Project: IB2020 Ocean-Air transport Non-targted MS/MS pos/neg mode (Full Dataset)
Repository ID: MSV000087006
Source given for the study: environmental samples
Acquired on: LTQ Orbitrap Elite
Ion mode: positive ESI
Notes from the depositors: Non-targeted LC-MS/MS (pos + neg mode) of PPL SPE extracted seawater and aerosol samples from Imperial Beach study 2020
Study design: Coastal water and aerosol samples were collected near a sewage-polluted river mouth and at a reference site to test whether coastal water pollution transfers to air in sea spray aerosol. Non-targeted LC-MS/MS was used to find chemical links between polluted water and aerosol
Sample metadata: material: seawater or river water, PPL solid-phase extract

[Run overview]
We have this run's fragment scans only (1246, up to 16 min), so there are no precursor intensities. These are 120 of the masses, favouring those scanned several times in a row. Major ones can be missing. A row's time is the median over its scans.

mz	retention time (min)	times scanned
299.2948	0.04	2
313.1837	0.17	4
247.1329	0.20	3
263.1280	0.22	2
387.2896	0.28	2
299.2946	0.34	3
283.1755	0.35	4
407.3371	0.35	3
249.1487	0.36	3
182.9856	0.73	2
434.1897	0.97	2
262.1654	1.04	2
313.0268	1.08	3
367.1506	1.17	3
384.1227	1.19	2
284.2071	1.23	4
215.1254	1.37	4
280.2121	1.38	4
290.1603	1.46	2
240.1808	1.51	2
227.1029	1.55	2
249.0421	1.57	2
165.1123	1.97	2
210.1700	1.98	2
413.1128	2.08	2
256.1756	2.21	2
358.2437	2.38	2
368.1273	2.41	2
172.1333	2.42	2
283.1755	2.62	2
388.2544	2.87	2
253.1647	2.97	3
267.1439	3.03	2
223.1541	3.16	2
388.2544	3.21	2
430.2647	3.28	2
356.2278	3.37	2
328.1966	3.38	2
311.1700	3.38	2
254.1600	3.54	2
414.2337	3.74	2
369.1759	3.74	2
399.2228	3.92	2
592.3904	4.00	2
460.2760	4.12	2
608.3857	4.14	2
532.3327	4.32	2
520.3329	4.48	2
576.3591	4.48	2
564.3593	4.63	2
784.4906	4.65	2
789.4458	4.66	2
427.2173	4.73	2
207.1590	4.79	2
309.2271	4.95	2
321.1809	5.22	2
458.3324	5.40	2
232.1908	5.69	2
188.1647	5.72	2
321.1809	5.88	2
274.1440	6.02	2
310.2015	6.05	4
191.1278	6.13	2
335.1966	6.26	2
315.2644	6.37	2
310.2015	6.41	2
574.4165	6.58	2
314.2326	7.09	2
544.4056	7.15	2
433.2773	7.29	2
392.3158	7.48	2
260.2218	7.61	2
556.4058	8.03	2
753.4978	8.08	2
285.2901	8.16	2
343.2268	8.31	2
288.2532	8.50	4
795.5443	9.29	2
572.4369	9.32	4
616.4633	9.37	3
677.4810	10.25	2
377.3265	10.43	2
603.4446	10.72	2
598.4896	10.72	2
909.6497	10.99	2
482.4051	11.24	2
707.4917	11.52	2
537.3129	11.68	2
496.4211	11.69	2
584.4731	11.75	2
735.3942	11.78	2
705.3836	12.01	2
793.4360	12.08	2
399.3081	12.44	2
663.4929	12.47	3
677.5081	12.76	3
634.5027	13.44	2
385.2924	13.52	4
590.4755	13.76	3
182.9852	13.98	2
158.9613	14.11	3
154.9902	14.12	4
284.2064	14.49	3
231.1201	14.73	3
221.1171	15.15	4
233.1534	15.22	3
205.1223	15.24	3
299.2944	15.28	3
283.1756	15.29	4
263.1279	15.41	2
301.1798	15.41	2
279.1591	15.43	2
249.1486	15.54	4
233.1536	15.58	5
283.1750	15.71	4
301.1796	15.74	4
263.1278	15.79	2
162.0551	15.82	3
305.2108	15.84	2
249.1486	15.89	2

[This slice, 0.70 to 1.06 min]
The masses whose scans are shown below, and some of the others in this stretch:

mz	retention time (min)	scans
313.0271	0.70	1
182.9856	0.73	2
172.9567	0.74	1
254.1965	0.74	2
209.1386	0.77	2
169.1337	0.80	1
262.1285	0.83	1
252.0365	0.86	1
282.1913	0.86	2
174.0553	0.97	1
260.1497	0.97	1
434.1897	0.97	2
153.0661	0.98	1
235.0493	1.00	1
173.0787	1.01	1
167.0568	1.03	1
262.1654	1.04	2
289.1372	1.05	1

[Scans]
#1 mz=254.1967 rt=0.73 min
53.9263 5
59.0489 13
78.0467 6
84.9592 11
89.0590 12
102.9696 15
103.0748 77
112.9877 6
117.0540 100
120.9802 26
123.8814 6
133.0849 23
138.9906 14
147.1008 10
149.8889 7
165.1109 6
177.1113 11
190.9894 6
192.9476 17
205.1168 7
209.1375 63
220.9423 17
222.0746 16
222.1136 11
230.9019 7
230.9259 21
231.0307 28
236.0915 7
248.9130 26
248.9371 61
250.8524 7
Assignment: Likely formula C11H24O5 ([M+NH4]+, ion C11H28NO5+). Estimated probability 0.77. Class: Organooxygen compounds. This scan alone may not settle the call.
Peaks:
  m/z 59.0489 C3H7O+
  m/z 89.0590 C4H9O2+
  m/z 103.0748 C5H11O2+
  m/z 117.0540 C5H9O3+
  m/z 133.0849 C6H13O3+
  m/z 165.1109 C7H17O4+ (loss of C4H11NO)
  m/z 177.1113 C8H17O4+
  m/z 209.1375 C9H21O5+ (loss of C2H7N)

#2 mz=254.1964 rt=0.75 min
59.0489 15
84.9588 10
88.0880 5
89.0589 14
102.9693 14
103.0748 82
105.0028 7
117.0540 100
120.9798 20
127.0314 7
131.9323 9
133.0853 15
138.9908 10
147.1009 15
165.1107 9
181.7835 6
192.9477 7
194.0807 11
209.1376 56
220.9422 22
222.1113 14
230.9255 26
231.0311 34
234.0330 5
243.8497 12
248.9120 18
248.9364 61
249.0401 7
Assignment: Likely formula C11H24O5 ([M+NH4]+, ion C11H28NO5+). Estimated probability 0.77. Class: Organooxygen compounds. This scan alone may not settle the call.
Peaks:
  m/z 59.0489 C3H7O+
  m/z 89.0589 C4H9O2+
  m/z 103.0748 C5H11O2+
  m/z 117.0540 C5H9O3+
  m/z 133.0853 C6H13O3+
  m/z 165.1107 C7H17O4+ (loss of C4H11NO)
  m/z 209.1376 C9H21O5+ (loss of C2H7N)

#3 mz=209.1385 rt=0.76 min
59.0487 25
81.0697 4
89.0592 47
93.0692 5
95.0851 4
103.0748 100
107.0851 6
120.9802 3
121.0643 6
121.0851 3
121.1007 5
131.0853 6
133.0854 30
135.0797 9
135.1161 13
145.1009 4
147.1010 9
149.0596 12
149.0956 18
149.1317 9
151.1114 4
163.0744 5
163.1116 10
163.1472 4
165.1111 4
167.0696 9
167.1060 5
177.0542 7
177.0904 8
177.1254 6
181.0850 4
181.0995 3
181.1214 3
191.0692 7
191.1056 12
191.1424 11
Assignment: [M+H]+ of C9H20O5; best candidate, uncertain: COCCOCCOCCOCCO. Estimated probability 0.56. Class: Organooxygen compounds. This scan alone may not settle the call.
Candidates for C9H20O5 [M+H]+, with the chance of each:
  COCCOCCOCCOCCO: 56%
  none of these: 44%
Peaks:
  m/z 59.0487 C3H7O+
  m/z 89.0592 C4H9O2+
  m/z 93.0692 C7H9+
  m/z 95.0851 C7H11+
  m/z 103.0748 C5H11O2+
  m/z 107.0851 C8H11+
  m/z 121.0643 C8H9O+
  m/z 133.0854 C6H13O3+ (loss of C3H8O2)
  m/z 147.1010 C7H15O3+ (loss of C2H6O2)
  m/z 165.1111 C7H17O4+ (loss of C2H4O)

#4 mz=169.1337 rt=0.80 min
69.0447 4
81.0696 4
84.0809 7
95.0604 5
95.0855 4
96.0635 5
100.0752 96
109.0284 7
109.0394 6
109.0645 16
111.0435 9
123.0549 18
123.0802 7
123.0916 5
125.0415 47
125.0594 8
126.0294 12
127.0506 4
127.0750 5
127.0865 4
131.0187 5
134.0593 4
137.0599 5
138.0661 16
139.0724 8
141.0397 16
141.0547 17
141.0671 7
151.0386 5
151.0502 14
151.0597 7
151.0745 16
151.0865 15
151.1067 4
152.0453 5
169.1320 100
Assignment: Best ion formula, uncertain: C9H17N2O+.

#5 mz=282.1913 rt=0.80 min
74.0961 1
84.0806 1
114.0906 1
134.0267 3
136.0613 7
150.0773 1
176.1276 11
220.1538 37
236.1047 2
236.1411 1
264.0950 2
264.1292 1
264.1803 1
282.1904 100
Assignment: [M+H]+ of C12H27NO6; best candidate, uncertain: 2-[2-[bis[2-(2-hydroxyethoxy)ethyl]amino]ethoxy]ethanol, OCCOCCN(CCOCCO)CCOCCO. Estimated probability 0.57.
Candidates for C12H27NO6 [M+H]+, with the chance of each:
  2-[2-[bis[2-(2-hydroxyethoxy)ethyl]amino]ethoxy]ethanol, OCCOCCN(CCOCCO)CCOCCO: 57%
  1-[1-[bis[1-(1-hydroxyethoxy)ethyl]amino]ethoxy]ethanol, CC(O)OC(C)N(C(C)OC(C)O)C(C)OC(C)O: 6%
  none of these: 37%
Peaks:
  m/z 176.1276 C8H18NO3+
  m/z 220.1538 C10H22NO4+ (loss of C2H6O2)
  m/z 282.1904 C12H28NO6+ (precursor)

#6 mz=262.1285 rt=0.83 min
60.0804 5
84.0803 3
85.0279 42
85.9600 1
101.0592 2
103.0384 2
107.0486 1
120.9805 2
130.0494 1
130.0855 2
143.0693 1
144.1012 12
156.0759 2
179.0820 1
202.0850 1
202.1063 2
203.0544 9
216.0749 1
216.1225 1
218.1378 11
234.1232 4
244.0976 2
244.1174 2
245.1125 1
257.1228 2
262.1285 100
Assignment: Fragments are those of a acylcarnitine. Mass fits CAR 4:1;O2, C11H19NO6, as [M+H]+. The places of the oxygens and of any double bond are not determined.
Peaks:
  m/z 60.0804 C3H10N+
  m/z 84.0803 C5H10N+
  m/z 85.0279 C4H5O2+
  m/z 101.0592 C5H9O2+
  m/z 103.0384 C4H7O3+
  m/z 130.0855 C6H12NO2+
  m/z 144.1012 C7H14NO2+
  m/z 202.1063 C9H16NO4+ (loss of C2H4O2)
  m/z 203.0544 C8H11O6+ (loss of C3H9N)
  m/z 218.1378 C10H20NO4+ (loss of CO2)
  m/z 244.1174 C11H18NO5+ (loss of H2O)
  m/z 262.1285 C11H20NO6+ (precursor)

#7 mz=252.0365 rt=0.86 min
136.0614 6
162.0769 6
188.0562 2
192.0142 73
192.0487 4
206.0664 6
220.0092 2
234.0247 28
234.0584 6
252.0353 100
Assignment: Best formula C8H5N5O5 as [M+H]+; not identified further.
Peaks:
  m/z 136.0614 C5H6N5+
  m/z 252.0353 C8H6N5O5+ (precursor)

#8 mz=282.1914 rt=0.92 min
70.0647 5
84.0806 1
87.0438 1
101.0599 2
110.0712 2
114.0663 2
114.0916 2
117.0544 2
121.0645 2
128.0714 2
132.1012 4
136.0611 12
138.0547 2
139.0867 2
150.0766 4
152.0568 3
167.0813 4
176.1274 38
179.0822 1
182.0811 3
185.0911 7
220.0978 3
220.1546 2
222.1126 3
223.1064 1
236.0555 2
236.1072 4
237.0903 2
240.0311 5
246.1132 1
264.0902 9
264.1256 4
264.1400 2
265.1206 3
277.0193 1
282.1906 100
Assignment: The ion is C12H28NO6+. This scan alone may not settle the call.

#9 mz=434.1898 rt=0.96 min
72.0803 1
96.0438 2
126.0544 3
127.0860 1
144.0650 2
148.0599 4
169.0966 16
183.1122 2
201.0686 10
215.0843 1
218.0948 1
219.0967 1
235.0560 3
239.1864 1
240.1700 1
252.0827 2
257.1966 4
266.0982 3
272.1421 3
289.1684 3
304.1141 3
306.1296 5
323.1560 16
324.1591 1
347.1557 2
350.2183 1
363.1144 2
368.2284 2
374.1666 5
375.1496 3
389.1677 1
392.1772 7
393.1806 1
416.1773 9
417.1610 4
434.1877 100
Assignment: Likely formula C17H31N5O4S2 ([M+H]+, ion C17H32N5O4S2+). This scan alone may not settle the call. Estimated probability 0.80.
Peaks:
  m/z 72.0803 C4H10N+
  m/z 96.0438 C5H6NO+
  m/z 126.0544 C6H8NO2+
  m/z 127.0860 C6H11N2O+
  m/z 144.0650 C6H10NO3+
  m/z 148.0599 C5H10NO4+
  m/z 169.0966 C8H13N2O2+
  m/z 183.1122 C9H15N2O2+
  m/z 219.0967 C9H19N2S2+
  m/z 239.1864 C12H23N4O+
  m/z 240.1700 C12H22N3O2+
  m/z 257.1966 C12H25N4O2+
  m/z 266.0982 C9H20N3O2S2+
  m/z 272.1421 C12H22N3O2S+
  m/z 289.1684 C12H25N4O2S+
  m/z 304.1141 C12H22N3O2S2+
  m/z 306.1296 C12H24N3O2S2+
  m/z 323.1560 C12H27N4O2S2+
  m/z 347.1557 C14H27N4O2S2+ (loss of C3H5NO2)
  m/z 363.1144 C13H23N4O4S2+ (loss of C4H9N)
  m/z 368.2284 C17H30N5O4+ (loss of H2S2)
  m/z 374.1666 C15H28N5O2S2+ (loss of C2H4O2)
  m/z 375.1496 C15H27N4O3S2+ (loss of C2H5NO)
  m/z 392.1772 C15H30N5O3S2+ (loss of C2H2O)
  m/z 416.1773 C17H30N5O3S2+ (loss of H2O)
  m/z 417.1610 C17H29N4O4S2+ (loss of NH3)
  m/z 434.1877 C17H32N5O4S2+ (precursor)

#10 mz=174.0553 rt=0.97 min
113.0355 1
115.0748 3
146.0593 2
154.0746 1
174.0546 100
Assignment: The ion is C10H8NO2+. This scan alone may not settle the call.

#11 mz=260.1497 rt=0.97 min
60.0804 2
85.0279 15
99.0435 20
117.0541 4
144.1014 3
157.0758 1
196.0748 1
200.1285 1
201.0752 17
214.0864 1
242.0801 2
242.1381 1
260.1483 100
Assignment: Level 3: CAR 5:1;O | C12H21NO5 | [M+H]+.
Peaks:
  m/z 60.0804 C3H10N+
  m/z 85.0279 C4H5O2+
  m/z 99.0435 C5H7O2+
  m/z 117.0541 C5H9O3+
  m/z 144.1014 C7H14NO2+
  m/z 201.0752 C9H13O5+ (loss of C3H9N)
  m/z 242.1381 C12H20NO4+ (loss of H2O)
  m/z 260.1483 C12H22NO5+ (precursor)

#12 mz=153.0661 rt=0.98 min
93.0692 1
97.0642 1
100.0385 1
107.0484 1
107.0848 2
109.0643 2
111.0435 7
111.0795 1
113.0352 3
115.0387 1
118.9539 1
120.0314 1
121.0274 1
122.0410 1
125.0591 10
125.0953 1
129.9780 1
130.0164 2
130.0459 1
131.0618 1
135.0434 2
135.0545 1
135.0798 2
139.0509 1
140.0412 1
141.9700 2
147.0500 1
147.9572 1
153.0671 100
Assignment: Candidate ion formulas, none certain: C7H9N2O2+ 0.55. Assuming C7H9N2O2+: assigned ions: 135.0545 C7H7N2O+, 111.0435 C6H7O2+, 100.0385 C4H6NO2+, 97.0642 C6H9O+.

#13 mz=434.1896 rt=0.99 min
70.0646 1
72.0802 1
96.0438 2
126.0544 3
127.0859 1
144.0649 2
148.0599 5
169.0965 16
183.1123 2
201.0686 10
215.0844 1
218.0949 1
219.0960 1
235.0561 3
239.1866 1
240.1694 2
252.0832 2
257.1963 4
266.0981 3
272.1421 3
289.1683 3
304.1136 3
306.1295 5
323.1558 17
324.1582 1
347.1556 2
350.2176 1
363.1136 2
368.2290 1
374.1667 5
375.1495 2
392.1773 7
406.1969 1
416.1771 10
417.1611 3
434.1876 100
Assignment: Likely formula C17H31N5O4S2 ([M+H]+, ion C17H32N5O4S2+). This scan alone may not settle the call. Estimated probability 0.81.
Peaks:
  m/z 70.0646 C4H8N+
  m/z 72.0802 C4H10N+
  m/z 96.0438 C5H6NO+
  m/z 126.0544 C6H8NO2+
  m/z 127.0859 C6H11N2O+
  m/z 144.0649 C6H10NO3+
  m/z 148.0599 C5H10NO4+
  m/z 169.0965 C8H13N2O2+
  m/z 183.1123 C9H15N2O2+
  m/z 240.1694 C12H22N3O2+
  m/z 257.1963 C12H25N4O2+
  m/z 266.0981 C9H20N3O2S2+
  m/z 272.1421 C12H22N3O2S+
  m/z 289.1683 C12H25N4O2S+
  m/z 304.1136 C12H22N3O2S2+
  m/z 306.1295 C12H24N3O2S2+
  m/z 323.1558 C12H27N4O2S2+
  m/z 347.1556 C14H27N4O2S2+ (loss of C3H5NO2)
  m/z 350.2176 C17H28N5O3+
  m/z 363.1136 C13H23N4O4S2+ (loss of C4H9N)
  m/z 374.1667 C15H28N5O2S2+ (loss of C2H4O2)
  m/z 375.1495 C15H27N4O3S2+ (loss of C2H5NO)
  m/z 392.1773 C15H30N5O3S2+ (loss of C2H2O)
  m/z 416.1771 C17H30N5O3S2+ (loss of H2O)
  m/z 417.1611 C17H29N4O4S2+ (loss of NH3)
  m/z 434.1876 C17H32N5O4S2+ (precursor)

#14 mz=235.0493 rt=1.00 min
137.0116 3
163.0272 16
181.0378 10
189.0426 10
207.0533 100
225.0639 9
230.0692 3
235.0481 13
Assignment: Reads as metal adduct ion. Estimated probability 0.86.

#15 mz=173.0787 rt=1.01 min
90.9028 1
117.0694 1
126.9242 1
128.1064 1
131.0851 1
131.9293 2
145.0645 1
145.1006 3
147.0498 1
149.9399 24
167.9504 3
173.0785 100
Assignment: Best ion formula, uncertain: C6H14NaO4+.

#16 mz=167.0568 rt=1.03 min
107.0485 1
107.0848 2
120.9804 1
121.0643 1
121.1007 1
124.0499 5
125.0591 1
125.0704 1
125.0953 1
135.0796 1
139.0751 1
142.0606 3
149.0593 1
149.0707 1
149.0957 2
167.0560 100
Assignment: Likely formula C6H6N4O2 ([M+H]+, ion C6H7N4O2+).

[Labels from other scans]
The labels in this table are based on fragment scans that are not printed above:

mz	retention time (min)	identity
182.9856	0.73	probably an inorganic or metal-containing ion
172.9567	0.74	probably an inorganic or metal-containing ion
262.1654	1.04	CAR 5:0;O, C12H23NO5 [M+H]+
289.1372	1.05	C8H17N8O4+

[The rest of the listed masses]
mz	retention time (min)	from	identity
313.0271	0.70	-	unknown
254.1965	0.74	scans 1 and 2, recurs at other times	probably C11H24O5 [M+NH4]+ (perhaps background, or a peak's tail)
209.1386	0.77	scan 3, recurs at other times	tentatively COCCOCCOCCOCCO, C9H20O5 [M+H]+, usually a lab contaminant (perhaps background, or a peak's tail)
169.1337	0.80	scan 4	tentatively C9H17N2O+
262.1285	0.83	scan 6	CAR 4:1;O2, C11H19NO6 [M+H]+
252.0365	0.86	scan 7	probably C8H5N5O5 [M+H]+
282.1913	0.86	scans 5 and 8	tentatively 2-[2-[bis[2-(2-hydroxyethoxy)ethyl]amino]ethoxy]ethanol, C12H27NO6 [M+H]+, usually a lab contaminant
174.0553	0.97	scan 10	probably C10H8NO2+
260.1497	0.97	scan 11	CAR 5:1;O, C12H21NO5 [M+H]+
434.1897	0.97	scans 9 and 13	probably C17H31N5O4S2 [M+H]+
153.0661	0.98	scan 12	unknown
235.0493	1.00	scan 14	probably a metal adduct ion
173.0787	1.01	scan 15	tentatively C6H14NaO4+
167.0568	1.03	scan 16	probably C6H6N4O2 [M+H]+